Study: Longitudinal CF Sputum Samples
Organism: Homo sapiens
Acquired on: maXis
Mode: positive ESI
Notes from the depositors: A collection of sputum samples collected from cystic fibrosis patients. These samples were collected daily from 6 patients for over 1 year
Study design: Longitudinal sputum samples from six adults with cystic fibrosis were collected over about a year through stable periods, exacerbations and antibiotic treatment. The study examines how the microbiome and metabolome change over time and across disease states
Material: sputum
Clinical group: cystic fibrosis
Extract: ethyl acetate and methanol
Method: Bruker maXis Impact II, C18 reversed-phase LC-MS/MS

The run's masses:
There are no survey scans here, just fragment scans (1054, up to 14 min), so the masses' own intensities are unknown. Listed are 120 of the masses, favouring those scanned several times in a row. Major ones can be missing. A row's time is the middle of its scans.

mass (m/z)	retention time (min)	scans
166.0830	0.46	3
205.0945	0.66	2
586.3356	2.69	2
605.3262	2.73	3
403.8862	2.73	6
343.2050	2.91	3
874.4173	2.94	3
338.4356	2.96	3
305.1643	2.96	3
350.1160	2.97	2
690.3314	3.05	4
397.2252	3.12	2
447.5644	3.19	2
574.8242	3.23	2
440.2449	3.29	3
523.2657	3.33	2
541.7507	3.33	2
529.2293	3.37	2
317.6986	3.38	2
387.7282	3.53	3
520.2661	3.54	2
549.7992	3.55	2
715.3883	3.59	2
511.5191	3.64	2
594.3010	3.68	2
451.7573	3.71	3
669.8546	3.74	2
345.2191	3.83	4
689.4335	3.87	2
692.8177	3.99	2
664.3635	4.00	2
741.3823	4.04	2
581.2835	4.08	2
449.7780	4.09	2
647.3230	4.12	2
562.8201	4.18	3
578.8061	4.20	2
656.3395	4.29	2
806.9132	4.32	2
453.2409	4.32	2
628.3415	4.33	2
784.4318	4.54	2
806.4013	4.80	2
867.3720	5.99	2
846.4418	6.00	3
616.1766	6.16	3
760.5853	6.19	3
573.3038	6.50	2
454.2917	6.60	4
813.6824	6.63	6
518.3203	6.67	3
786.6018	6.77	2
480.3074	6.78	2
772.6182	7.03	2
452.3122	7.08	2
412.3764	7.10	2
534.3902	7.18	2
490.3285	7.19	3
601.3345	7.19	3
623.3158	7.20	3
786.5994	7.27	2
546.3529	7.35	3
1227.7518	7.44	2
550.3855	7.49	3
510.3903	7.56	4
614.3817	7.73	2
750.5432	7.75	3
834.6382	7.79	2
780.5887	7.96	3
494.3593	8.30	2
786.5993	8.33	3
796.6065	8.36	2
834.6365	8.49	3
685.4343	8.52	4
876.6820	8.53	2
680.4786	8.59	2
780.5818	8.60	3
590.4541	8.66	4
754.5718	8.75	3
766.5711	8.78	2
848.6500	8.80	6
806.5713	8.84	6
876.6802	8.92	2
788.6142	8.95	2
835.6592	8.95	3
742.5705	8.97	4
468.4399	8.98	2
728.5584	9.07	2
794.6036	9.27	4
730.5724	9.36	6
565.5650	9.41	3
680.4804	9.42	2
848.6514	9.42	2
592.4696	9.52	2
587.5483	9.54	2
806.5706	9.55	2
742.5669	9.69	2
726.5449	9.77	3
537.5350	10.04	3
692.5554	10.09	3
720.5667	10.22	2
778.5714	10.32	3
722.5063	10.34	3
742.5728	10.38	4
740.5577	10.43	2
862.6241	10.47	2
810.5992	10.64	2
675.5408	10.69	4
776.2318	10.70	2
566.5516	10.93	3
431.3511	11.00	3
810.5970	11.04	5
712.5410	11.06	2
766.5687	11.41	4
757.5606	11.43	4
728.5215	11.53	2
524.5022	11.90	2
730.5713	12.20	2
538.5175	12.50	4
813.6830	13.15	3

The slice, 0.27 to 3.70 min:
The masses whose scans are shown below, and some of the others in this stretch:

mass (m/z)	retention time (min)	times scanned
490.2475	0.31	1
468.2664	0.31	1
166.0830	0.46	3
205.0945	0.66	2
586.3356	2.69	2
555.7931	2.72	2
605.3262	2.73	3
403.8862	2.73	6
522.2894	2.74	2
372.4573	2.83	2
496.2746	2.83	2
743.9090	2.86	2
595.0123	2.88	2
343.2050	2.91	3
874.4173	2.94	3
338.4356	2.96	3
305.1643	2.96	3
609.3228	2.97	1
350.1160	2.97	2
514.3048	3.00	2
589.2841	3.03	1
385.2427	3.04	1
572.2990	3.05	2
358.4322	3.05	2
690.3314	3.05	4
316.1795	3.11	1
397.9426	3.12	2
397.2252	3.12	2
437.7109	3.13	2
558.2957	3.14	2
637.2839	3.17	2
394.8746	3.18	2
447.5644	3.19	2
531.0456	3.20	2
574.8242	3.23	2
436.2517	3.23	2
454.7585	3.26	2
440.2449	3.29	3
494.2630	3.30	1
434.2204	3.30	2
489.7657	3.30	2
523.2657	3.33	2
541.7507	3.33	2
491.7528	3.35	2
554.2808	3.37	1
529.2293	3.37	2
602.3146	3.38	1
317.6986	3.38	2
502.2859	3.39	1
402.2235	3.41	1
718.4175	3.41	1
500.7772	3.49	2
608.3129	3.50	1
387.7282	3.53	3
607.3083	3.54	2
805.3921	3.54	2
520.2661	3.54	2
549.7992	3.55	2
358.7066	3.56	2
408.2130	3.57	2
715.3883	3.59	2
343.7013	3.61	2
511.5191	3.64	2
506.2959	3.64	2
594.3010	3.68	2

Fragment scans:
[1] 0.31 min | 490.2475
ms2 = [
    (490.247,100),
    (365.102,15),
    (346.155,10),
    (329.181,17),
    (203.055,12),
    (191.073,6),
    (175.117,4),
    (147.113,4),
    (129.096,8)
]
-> Likely Tobramycin, NCC1OC(OC2C(N)CC(N)C(OC3OC(CO)C(O)C(N)C3O)C2O)C(N)CC1O (C18H37N5O9, [M+Na]+). Another ion of the same compound would help confirm this.
Peaks: 175.117 C6H15N4O2+ | 490.247 C18H37N5NaO9+ (precursor)

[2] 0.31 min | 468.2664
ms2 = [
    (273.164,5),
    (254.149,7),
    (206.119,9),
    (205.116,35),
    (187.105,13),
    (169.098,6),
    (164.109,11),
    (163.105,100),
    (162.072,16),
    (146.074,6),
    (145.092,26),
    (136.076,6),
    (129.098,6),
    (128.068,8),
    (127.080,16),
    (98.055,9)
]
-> Appears at about the same time as scan 1, and together they fit one molecule, C18H37N5O9, as [M+Na]+ there and [M+H]+ here. Likely Tobramycin, NCC1OC(OC2C(N)CC(N)C(OC3OC(CO)C(O)C(N)C3O)C2O)C(N)CC1O (C18H37N5O9, [M+H]+). Class: Organooxygen compounds.
Peaks: 136.076 C8H10NO+ | 169.098 C8H13N2O2+ | 254.149 C12H20N3O3+
Possible structures for C18H37N5O9 [M+H]+ (probability): Tobramycin, NCC1OC(OC2C(N)CC(N)C(OC3OC(CO)C(O)C(N)C3O)C2O)C(N)CC1O (0.85) | not listed (0.15)

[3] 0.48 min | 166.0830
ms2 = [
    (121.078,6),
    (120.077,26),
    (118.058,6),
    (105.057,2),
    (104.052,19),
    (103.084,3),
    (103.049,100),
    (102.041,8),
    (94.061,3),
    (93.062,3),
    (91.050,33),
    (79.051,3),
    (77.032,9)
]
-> Mass differences fit CH2O2 to 120.077. Small ions: 103.049 C3H7N2O2+. Candidate ion formulas, none certain: C4H12N3O4+, score 0.17.

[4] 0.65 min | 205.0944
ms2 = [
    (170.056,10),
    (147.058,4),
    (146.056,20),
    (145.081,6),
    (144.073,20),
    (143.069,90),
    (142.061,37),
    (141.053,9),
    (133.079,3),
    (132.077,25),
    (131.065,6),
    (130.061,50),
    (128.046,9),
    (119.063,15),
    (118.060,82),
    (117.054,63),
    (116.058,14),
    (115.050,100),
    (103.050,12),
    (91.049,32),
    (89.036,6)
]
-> Mass differences fit C2H5NO2 to 130.061.

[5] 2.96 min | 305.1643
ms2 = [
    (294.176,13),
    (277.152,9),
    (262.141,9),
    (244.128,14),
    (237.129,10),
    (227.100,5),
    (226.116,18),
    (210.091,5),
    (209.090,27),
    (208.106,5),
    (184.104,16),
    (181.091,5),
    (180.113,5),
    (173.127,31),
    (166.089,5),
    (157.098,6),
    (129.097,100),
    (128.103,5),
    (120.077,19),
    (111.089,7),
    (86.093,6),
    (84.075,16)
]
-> Ion formula probably C20H21N2O+. Another ion of the same compound would help confirm this. Much of the strong signal is not assigned to this ion.

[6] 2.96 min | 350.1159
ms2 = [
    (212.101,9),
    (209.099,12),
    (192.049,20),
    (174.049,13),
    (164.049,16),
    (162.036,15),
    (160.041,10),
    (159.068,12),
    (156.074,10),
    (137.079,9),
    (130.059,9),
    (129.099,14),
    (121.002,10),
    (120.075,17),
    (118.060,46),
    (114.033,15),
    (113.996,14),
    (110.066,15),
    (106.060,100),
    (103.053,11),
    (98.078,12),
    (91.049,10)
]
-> Likely Ampicillin, CC1(C)SC2C(NC(=O)C(N)c3ccccc3)C(=O)N2C1C(=O)O or a close isomer (C16H19N3O4S, [M+H]+).
Peaks: 91.049 C2H7N2O2+ | 103.053 C8H7+ | 118.060 C3H8N3O2+ | 120.075 C3H10N3O2+ | 130.059 C4H8N3O2+ | 162.036 C9H8NS+ (loss of C7H12N2O4) | 192.049 C10H10NOS+ (loss of C6H10N2O3) | 209.099 C12H17OS+ (loss of C4H3N3O3) | 212.101 C9H14N3O3+ (loss of C7H6OS)

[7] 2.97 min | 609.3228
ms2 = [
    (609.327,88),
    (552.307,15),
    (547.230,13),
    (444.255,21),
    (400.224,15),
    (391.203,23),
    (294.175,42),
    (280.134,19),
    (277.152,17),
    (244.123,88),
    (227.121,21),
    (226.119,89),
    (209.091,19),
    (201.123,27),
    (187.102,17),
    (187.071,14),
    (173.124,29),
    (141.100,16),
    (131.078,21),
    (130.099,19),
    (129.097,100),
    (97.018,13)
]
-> C28H45N6O9+; most likely C28H44N6O9 as [M+H]+. No structure assigned. A better scan would help confirm this.
Peaks: 201.123 C9H17N2O3+ | 209.091 C10H13N2O3+ | 244.123 C5H18N5O6+ | 280.134 C18H18NO2+ | 294.175 C10H24N5O5+ | 444.255 C22H38NO8+ (loss of C6H7N5O) | 609.327 C28H45N6O9+ (precursor)
Possible structures for C28H44N6O9 [M+H]+ (probability): CC(C)CC(NC(=O)C(N)CO)C(=O)NC(CC(=O)O)C(=O)NC(CCCCN)C(=O)NC(Cc1ccccc1)C(=O)O (in silico) (0.06) | CCC(C)C(NC(=O)C(N)CO)C(=O)NC(CC(=O)O)C(=O)NC(CCCCN)C(=O)NC(Cc1ccccc1)C(=O)O (in silico) (0.05) | not listed (0.89)

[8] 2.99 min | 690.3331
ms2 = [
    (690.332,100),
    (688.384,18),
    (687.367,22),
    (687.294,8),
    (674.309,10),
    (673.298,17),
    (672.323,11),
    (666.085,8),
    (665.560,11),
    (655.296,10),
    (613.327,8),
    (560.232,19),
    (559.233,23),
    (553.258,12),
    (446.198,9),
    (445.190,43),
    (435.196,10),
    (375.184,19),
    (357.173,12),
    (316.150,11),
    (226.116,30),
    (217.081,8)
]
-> Mass differences fit H2O to 672.323, H2O + NH3 to 655.296.

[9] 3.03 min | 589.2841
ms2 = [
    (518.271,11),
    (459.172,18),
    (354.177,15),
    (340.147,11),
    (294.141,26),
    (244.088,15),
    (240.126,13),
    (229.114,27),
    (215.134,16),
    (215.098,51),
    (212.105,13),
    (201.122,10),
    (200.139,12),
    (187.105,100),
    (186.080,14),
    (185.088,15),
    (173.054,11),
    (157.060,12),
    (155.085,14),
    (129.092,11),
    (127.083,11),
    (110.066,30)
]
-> Small ions: 173.054 C6H9N2O4+, 155.085 C12H11+, 129.092 C7H13O2+.

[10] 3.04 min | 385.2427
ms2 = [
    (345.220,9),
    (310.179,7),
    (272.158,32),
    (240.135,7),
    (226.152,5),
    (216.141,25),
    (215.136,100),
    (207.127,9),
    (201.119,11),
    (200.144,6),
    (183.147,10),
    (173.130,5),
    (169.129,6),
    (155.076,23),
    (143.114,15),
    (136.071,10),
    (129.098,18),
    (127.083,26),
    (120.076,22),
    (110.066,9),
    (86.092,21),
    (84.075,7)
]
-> Ion formula probably C18H33N4O5+.

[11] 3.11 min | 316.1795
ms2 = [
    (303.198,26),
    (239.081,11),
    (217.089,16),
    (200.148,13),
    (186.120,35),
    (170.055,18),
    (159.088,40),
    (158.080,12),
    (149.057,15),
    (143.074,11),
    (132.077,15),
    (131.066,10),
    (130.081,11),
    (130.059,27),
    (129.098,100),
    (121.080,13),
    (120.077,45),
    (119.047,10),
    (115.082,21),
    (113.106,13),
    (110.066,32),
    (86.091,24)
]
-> Small ions: 113.106 C6H13N2+.

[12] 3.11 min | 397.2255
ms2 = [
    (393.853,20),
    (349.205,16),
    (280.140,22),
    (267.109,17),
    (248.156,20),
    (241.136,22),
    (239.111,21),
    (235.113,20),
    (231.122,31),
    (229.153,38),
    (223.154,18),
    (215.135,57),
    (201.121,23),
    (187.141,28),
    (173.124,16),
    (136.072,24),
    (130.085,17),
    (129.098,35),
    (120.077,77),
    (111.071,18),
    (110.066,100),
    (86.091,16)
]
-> Not annotated.

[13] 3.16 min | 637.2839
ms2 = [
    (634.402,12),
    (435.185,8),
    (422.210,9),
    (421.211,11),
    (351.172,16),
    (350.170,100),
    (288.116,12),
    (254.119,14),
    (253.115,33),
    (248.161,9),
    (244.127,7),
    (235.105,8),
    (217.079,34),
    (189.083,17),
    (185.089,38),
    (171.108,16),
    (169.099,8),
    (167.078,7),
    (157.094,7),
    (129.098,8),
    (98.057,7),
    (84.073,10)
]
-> C28H41N6O11+; most likely C28H40N6O11 as [M+H]+. No structure assigned. Class: Polypeptides. A better scan would help confirm this.
Peaks: 350.170 C17H24N3O5+

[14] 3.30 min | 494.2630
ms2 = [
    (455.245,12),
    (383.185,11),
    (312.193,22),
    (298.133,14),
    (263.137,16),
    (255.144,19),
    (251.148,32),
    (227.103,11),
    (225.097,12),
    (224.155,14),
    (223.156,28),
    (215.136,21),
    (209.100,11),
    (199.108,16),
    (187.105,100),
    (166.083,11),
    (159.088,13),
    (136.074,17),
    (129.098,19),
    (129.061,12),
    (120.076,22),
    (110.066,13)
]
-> Ion formula probably C23H36N5O7+. A better scan would help confirm this.
Peaks: 120.076 C3H10N3O2+ | 159.088 C5H11N4O2+ | 199.108 C9H15N2O3+ | 209.100 C8H17O6+ | 223.156 C11H19N4O+ | 227.103 C10H15N2O4+ | 298.133 C8H20N5O7+ (loss of C15H16) | 455.245 C21H35N4O7+ (loss of C2HN)

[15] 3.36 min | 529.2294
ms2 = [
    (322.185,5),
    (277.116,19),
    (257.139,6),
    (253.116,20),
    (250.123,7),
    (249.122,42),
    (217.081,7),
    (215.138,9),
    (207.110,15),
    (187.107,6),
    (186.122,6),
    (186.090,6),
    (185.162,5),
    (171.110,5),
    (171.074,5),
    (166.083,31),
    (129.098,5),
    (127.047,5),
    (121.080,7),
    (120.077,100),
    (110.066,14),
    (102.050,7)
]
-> C26H33N4O8+; most likely C26H32N4O8 as [M+H]+. No structure assigned.
Peaks: 120.077 C3H10N3O2+ | 186.122 C8H16N3O2+ | 187.107 C8H15N2O3+ | 215.138 C10H19N2O3+ | 217.081 C8H13N2O5+ | 249.122 C13H17N2O3+ | 253.116 C12H17N2O4+
Possible structures for C26H32N4O8 [M+H]+ (probability): NC(Cc1ccccc1)C(=O)NC(CCC(=O)O)C(=O)NC(CO)C(=O)NC(Cc1ccccc1)C(=O)O (in silico) (0.19) | not listed (0.81)

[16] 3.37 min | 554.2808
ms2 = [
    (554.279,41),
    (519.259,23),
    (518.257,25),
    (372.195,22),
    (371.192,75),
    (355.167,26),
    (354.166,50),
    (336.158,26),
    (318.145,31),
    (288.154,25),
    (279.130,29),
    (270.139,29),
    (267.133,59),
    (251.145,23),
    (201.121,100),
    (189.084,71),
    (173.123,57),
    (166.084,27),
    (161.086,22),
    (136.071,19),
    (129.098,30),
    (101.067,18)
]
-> Ion formula probably C25H40N5O9+. A better scan would help confirm this.
Peaks: 136.071 C3H10N3O3+ | 267.133 C13H19N2O4+ | 270.139 C7H20N5O6+ | 279.130 C9H19N4O6+ | 288.154 C12H22N3O5+ | 318.145 C16H20N3O4+ | 336.158 C16H22N3O5+ | 354.166 C16H24N3O6+ | 355.167 C13H27N2O9+ (loss of C12H13N3) | 371.192 C16H27N4O6+ (loss of C9H13NO3) | 518.257 C25H36N5O7+ (loss of 2 H2O) | 554.279 C25H40N5O9+ (precursor)
Possible structures for C25H39N5O9 [M+H]+ (probability): CC(C)CC(NC(=O)C(NC(=O)C(Cc1ccc(O)cc1)NC(=O)C(N)CO)C(C)O)C(=O)NC(C)C(=O)O (0.05) | CC(C)C(NC(=O)C(NC(=O)C(N)CO)C(C)O)C(=O)NC(C(=O)NC(Cc1ccccc1)C(=O)O)C(C)O (in silico) (0.04) | CC(C)CC(NC(=O)C(CO)NC(=O)C(N)Cc1ccccc1)C(=O)NC(CO)C(=O)NC(C(=O)O)C(C)O (0.03) | not listed (0.88)

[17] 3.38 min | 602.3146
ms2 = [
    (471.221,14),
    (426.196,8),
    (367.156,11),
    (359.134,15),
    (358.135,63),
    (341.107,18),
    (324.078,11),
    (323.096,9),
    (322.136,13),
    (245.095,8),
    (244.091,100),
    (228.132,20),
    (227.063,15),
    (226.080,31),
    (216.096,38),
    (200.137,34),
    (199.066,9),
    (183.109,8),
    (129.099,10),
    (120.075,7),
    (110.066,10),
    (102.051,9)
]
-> [M+H]+ of C25H43N7O10; a weak lead is CC(C)CC(NC(=O)C(CC(C)C)NC(=O)C(CC(N)=O)NC(=O)C(CCC(=O)O)NC(=O)C(N)CC(N)=O)C(=O)O or something close to it.
Peaks: 183.109 C4H15N4O4+ | 216.096 C8H14N3O4+ | 227.063 C4H11N4O7+ | 341.107 C13H17N4O7+ | 358.135 C13H20N5O7+ | 359.134 C16H23O9+
Possible structures for C25H43N7O10 [M+H]+ (probability): CC(C)CC(NC(=O)C(CC(C)C)NC(=O)C(CC(N)=O)NC(=O)C(CCC(=O)O)NC(=O)C(N)CC(N)=O)C(=O)O (0.18) | CCC(C)C(NC(=O)C(CC(N)=O)NC(=O)C(CCC(=O)O)NC(=O)C(N)CC(N)=O)C(=O)NC(CC(C)C)C(=O)O (in silico) (0.03) | not listed (0.79)

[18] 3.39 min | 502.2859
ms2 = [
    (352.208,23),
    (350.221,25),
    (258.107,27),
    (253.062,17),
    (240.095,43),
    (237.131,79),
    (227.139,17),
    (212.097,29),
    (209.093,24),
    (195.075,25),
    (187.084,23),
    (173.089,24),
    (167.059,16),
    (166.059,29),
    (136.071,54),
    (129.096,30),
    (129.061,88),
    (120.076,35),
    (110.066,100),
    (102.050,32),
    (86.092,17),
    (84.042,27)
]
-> C22H40N5O8+; most likely C22H39N5O8 as [M+H]+. No structure assigned. A better scan would help confirm this.
Peaks: 120.076 C3H10N3O2+ | 136.071 C3H10N3O3+ | 167.059 C11H7N2+ | 195.075 C9H11N2O3+ | 209.093 C10H13N2O3+ | 227.139 C11H19N2O3+ | 258.107 C10H16N3O5+ | 350.221 C17H28N5O3+ (loss of C5H12O5)

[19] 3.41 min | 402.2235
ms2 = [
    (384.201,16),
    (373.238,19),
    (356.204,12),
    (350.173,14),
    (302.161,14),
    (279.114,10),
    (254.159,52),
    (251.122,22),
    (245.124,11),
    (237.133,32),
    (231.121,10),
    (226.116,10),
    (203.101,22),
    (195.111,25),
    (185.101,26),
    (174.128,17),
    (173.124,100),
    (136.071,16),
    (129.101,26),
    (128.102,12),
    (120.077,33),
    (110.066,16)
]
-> Ion formula probably C18H32N3O7+. A better scan would help confirm this.
Peaks: 120.077 C3H10N3O2+ | 129.101 C6H13N2O+ | 136.071 C3H10N3O3+ | 195.111 C10H15N2O2+ | 203.101 C8H15N2O4+ (loss of C10H17NO3) | 226.116 C10H16N3O3+ (loss of C8H16O4) | 237.133 C10H21O6+ (loss of C8H11N3O) | 251.122 C9H19N2O6+ (loss of C9H13NO) | 254.159 C10H24NO6+ (loss of C8H8N2O) | 302.161 C14H24NO6+ (loss of C4H8N2O) | 350.173 C17H24N3O5+

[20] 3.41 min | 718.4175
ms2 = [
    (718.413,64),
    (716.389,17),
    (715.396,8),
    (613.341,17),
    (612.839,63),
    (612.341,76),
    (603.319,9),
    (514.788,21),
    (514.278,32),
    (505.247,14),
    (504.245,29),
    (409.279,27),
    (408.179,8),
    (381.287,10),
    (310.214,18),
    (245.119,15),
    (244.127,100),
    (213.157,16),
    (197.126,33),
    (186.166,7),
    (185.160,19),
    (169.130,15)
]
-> Ion formula probably C30H65NNaO16+. Another ion of the same compound would help confirm this.

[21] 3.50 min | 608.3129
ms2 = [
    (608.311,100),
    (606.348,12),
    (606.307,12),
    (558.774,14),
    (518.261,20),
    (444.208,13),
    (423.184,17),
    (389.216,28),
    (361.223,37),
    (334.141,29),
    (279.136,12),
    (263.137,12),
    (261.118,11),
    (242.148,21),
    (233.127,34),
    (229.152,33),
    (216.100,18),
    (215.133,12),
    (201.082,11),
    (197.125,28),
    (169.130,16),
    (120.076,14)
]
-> C28H43N6O9+; most likely C28H42N6O9 as [M+H]+. No structure assigned. The selected precursor is its M+1 isotope peak.

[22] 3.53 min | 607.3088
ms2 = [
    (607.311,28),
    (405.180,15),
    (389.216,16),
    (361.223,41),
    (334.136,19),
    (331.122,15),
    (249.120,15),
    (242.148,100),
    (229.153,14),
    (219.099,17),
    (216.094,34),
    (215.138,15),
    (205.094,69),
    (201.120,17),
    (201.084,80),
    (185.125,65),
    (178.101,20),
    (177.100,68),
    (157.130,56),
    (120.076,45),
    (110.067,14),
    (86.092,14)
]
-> C28H43N6O9+; most likely C28H42N6O9 as [M+H]+. No structure assigned.
Peaks: 120.076 C3H10N3O2+ | 215.138 C10H19N2O3+ | 229.153 C11H21N2O3+ | 607.311 C28H43N6O9+ (precursor)
Possible structures for C28H42N6O9 [M+H]+ (probability): CC(C)CC(NC(=O)C(C)N)C(=O)NCC(=O)NC(Cc1ccccc1)C(=O)NC(CCC(=O)O)C(=O)NC(C)C(=O)O (in silico) (0.11) | not listed (0.89)

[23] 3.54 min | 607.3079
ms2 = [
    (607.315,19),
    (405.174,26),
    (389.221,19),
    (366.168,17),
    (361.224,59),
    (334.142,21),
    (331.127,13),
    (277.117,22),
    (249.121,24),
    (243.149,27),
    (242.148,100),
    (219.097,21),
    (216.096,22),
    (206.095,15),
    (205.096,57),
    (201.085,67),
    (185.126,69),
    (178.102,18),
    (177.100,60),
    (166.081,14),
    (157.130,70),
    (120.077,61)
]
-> C28H43N6O9+; most likely C28H42N6O9 as [M+H]+. No structure assigned.
Peaks: 120.077 C3H10N3O2+ | 166.081 C4H12N3O4+ | 205.096 C11H13N2O2+ | 206.095 C15H12N+ | 216.096 C8H14N3O4+
Possible structures for C28H42N6O9 [M+H]+ (probability): CC(C)CC(NC(=O)C(C)N)C(=O)NCC(=O)NC(Cc1ccccc1)C(=O)NC(CCC(=O)O)C(=O)NC(C)C(=O)O (in silico) (0.11) | not listed (0.89)

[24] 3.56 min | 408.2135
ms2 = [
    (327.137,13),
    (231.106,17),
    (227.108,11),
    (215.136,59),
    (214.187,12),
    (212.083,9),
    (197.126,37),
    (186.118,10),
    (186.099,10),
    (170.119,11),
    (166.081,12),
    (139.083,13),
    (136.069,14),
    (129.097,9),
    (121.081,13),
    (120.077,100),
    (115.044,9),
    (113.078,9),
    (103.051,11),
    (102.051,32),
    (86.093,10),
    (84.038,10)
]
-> C20H30N3O6+; most likely C20H29N3O6 as [M+H]+. No structure assigned.

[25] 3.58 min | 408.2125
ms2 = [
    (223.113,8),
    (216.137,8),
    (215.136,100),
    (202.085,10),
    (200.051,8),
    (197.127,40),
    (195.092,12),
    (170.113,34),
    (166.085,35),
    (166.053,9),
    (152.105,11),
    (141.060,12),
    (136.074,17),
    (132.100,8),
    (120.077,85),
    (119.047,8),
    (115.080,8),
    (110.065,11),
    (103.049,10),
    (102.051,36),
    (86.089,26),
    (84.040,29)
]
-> C20H30N3O6+; most likely C20H29N3O6 as [M+H]+. No structure assigned.

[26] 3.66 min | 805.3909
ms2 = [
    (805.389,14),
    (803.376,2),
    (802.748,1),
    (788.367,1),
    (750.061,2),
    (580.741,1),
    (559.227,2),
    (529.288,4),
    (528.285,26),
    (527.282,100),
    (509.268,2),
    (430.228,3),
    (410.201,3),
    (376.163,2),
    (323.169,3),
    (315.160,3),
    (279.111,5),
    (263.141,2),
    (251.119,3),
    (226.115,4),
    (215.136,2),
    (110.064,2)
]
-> C37H57N8O10S+; most likely C37H56N8O10S as [M+H]+. No structure assigned.
Possible structures for C37H56N8O10S [M+H]+ (probability): CSCCC(N)C(=O)NC(Cc1ccccc1)C(=O)N1CCCC1C(=O)N1CCCC1C(=O)NC(CCC(N)=O)C(=O)NC(CO)C(=O)NC(C(=O)O)C(C)C (in silico) (0.21) | not listed (0.79)

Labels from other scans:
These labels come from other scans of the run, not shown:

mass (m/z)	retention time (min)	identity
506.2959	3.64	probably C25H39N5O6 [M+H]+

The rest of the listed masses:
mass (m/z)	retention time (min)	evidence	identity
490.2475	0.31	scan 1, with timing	probably [M+Na]+ of the molecule that gives 468.2664 (likely Tobramycin)
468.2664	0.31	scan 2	likely Tobramycin, C18H37N5O9 [M+H]+
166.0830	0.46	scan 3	unlabelled
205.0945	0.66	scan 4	unlabelled
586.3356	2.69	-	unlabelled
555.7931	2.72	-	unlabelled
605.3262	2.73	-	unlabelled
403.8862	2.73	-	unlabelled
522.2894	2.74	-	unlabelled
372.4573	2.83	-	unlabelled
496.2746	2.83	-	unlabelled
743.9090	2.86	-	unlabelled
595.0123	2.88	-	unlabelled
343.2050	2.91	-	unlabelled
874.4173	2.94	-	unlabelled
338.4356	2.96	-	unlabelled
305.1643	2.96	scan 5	tentatively C20H21N2O+ (the spectrum may be mixed)
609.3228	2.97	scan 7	probably C28H44N6O9 [M+H]+
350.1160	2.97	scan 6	likely Ampicillin or an isomer, C16H19N3O4S [M+H]+
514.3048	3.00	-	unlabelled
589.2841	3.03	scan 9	unlabelled
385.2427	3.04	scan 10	tentatively C18H33N4O5+
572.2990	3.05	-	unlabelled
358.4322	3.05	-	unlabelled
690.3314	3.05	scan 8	unlabelled
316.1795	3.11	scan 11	unlabelled
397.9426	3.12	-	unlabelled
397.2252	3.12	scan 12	unlabelled
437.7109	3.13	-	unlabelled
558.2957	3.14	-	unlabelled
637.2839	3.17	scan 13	probably C28H40N6O11 [M+H]+
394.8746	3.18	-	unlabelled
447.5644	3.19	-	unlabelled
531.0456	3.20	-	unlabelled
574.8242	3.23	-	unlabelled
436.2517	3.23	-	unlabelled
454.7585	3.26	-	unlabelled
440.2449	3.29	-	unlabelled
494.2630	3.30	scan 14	tentatively C23H36N5O7+
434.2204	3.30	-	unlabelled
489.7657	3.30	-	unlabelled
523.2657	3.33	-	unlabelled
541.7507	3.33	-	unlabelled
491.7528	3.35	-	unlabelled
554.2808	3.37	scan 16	tentatively C25H40N5O9+
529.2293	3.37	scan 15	probably C26H32N4O8 [M+H]+
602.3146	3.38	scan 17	tentatively CC(C)CC(NC(=O)C(CC(C)C)NC(=O)C(CC(N)=O)NC(=O)C(CCC(=O)O)NC(=O)C(N)CC(N)=O)C(=O)O or an isomer, C25H43N7O10 [M+H]+
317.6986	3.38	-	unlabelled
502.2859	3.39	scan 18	probably C22H39N5O8 [M+H]+
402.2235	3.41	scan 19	tentatively C18H32N3O7+
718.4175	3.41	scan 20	tentatively C30H65NNaO16+
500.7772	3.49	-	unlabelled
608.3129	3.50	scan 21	perhaps an isotope peak of C28H43N6O9+
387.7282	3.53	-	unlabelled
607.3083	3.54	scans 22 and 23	probably C28H42N6O9 [M+H]+
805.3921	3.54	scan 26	probably C37H56N8O10S [M+H]+
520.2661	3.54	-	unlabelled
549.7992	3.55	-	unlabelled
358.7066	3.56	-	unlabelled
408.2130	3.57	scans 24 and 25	probably C20H29N3O6 [M+H]+
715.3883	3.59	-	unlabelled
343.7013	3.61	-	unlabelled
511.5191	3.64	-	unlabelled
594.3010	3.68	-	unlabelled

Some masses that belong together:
- At 0.31 min, 2 masses probably come from one molecule, likely Tobramycin (C18H37N5O9): 468.2664 [M+H]+ and 490.2475 [M+Na]+.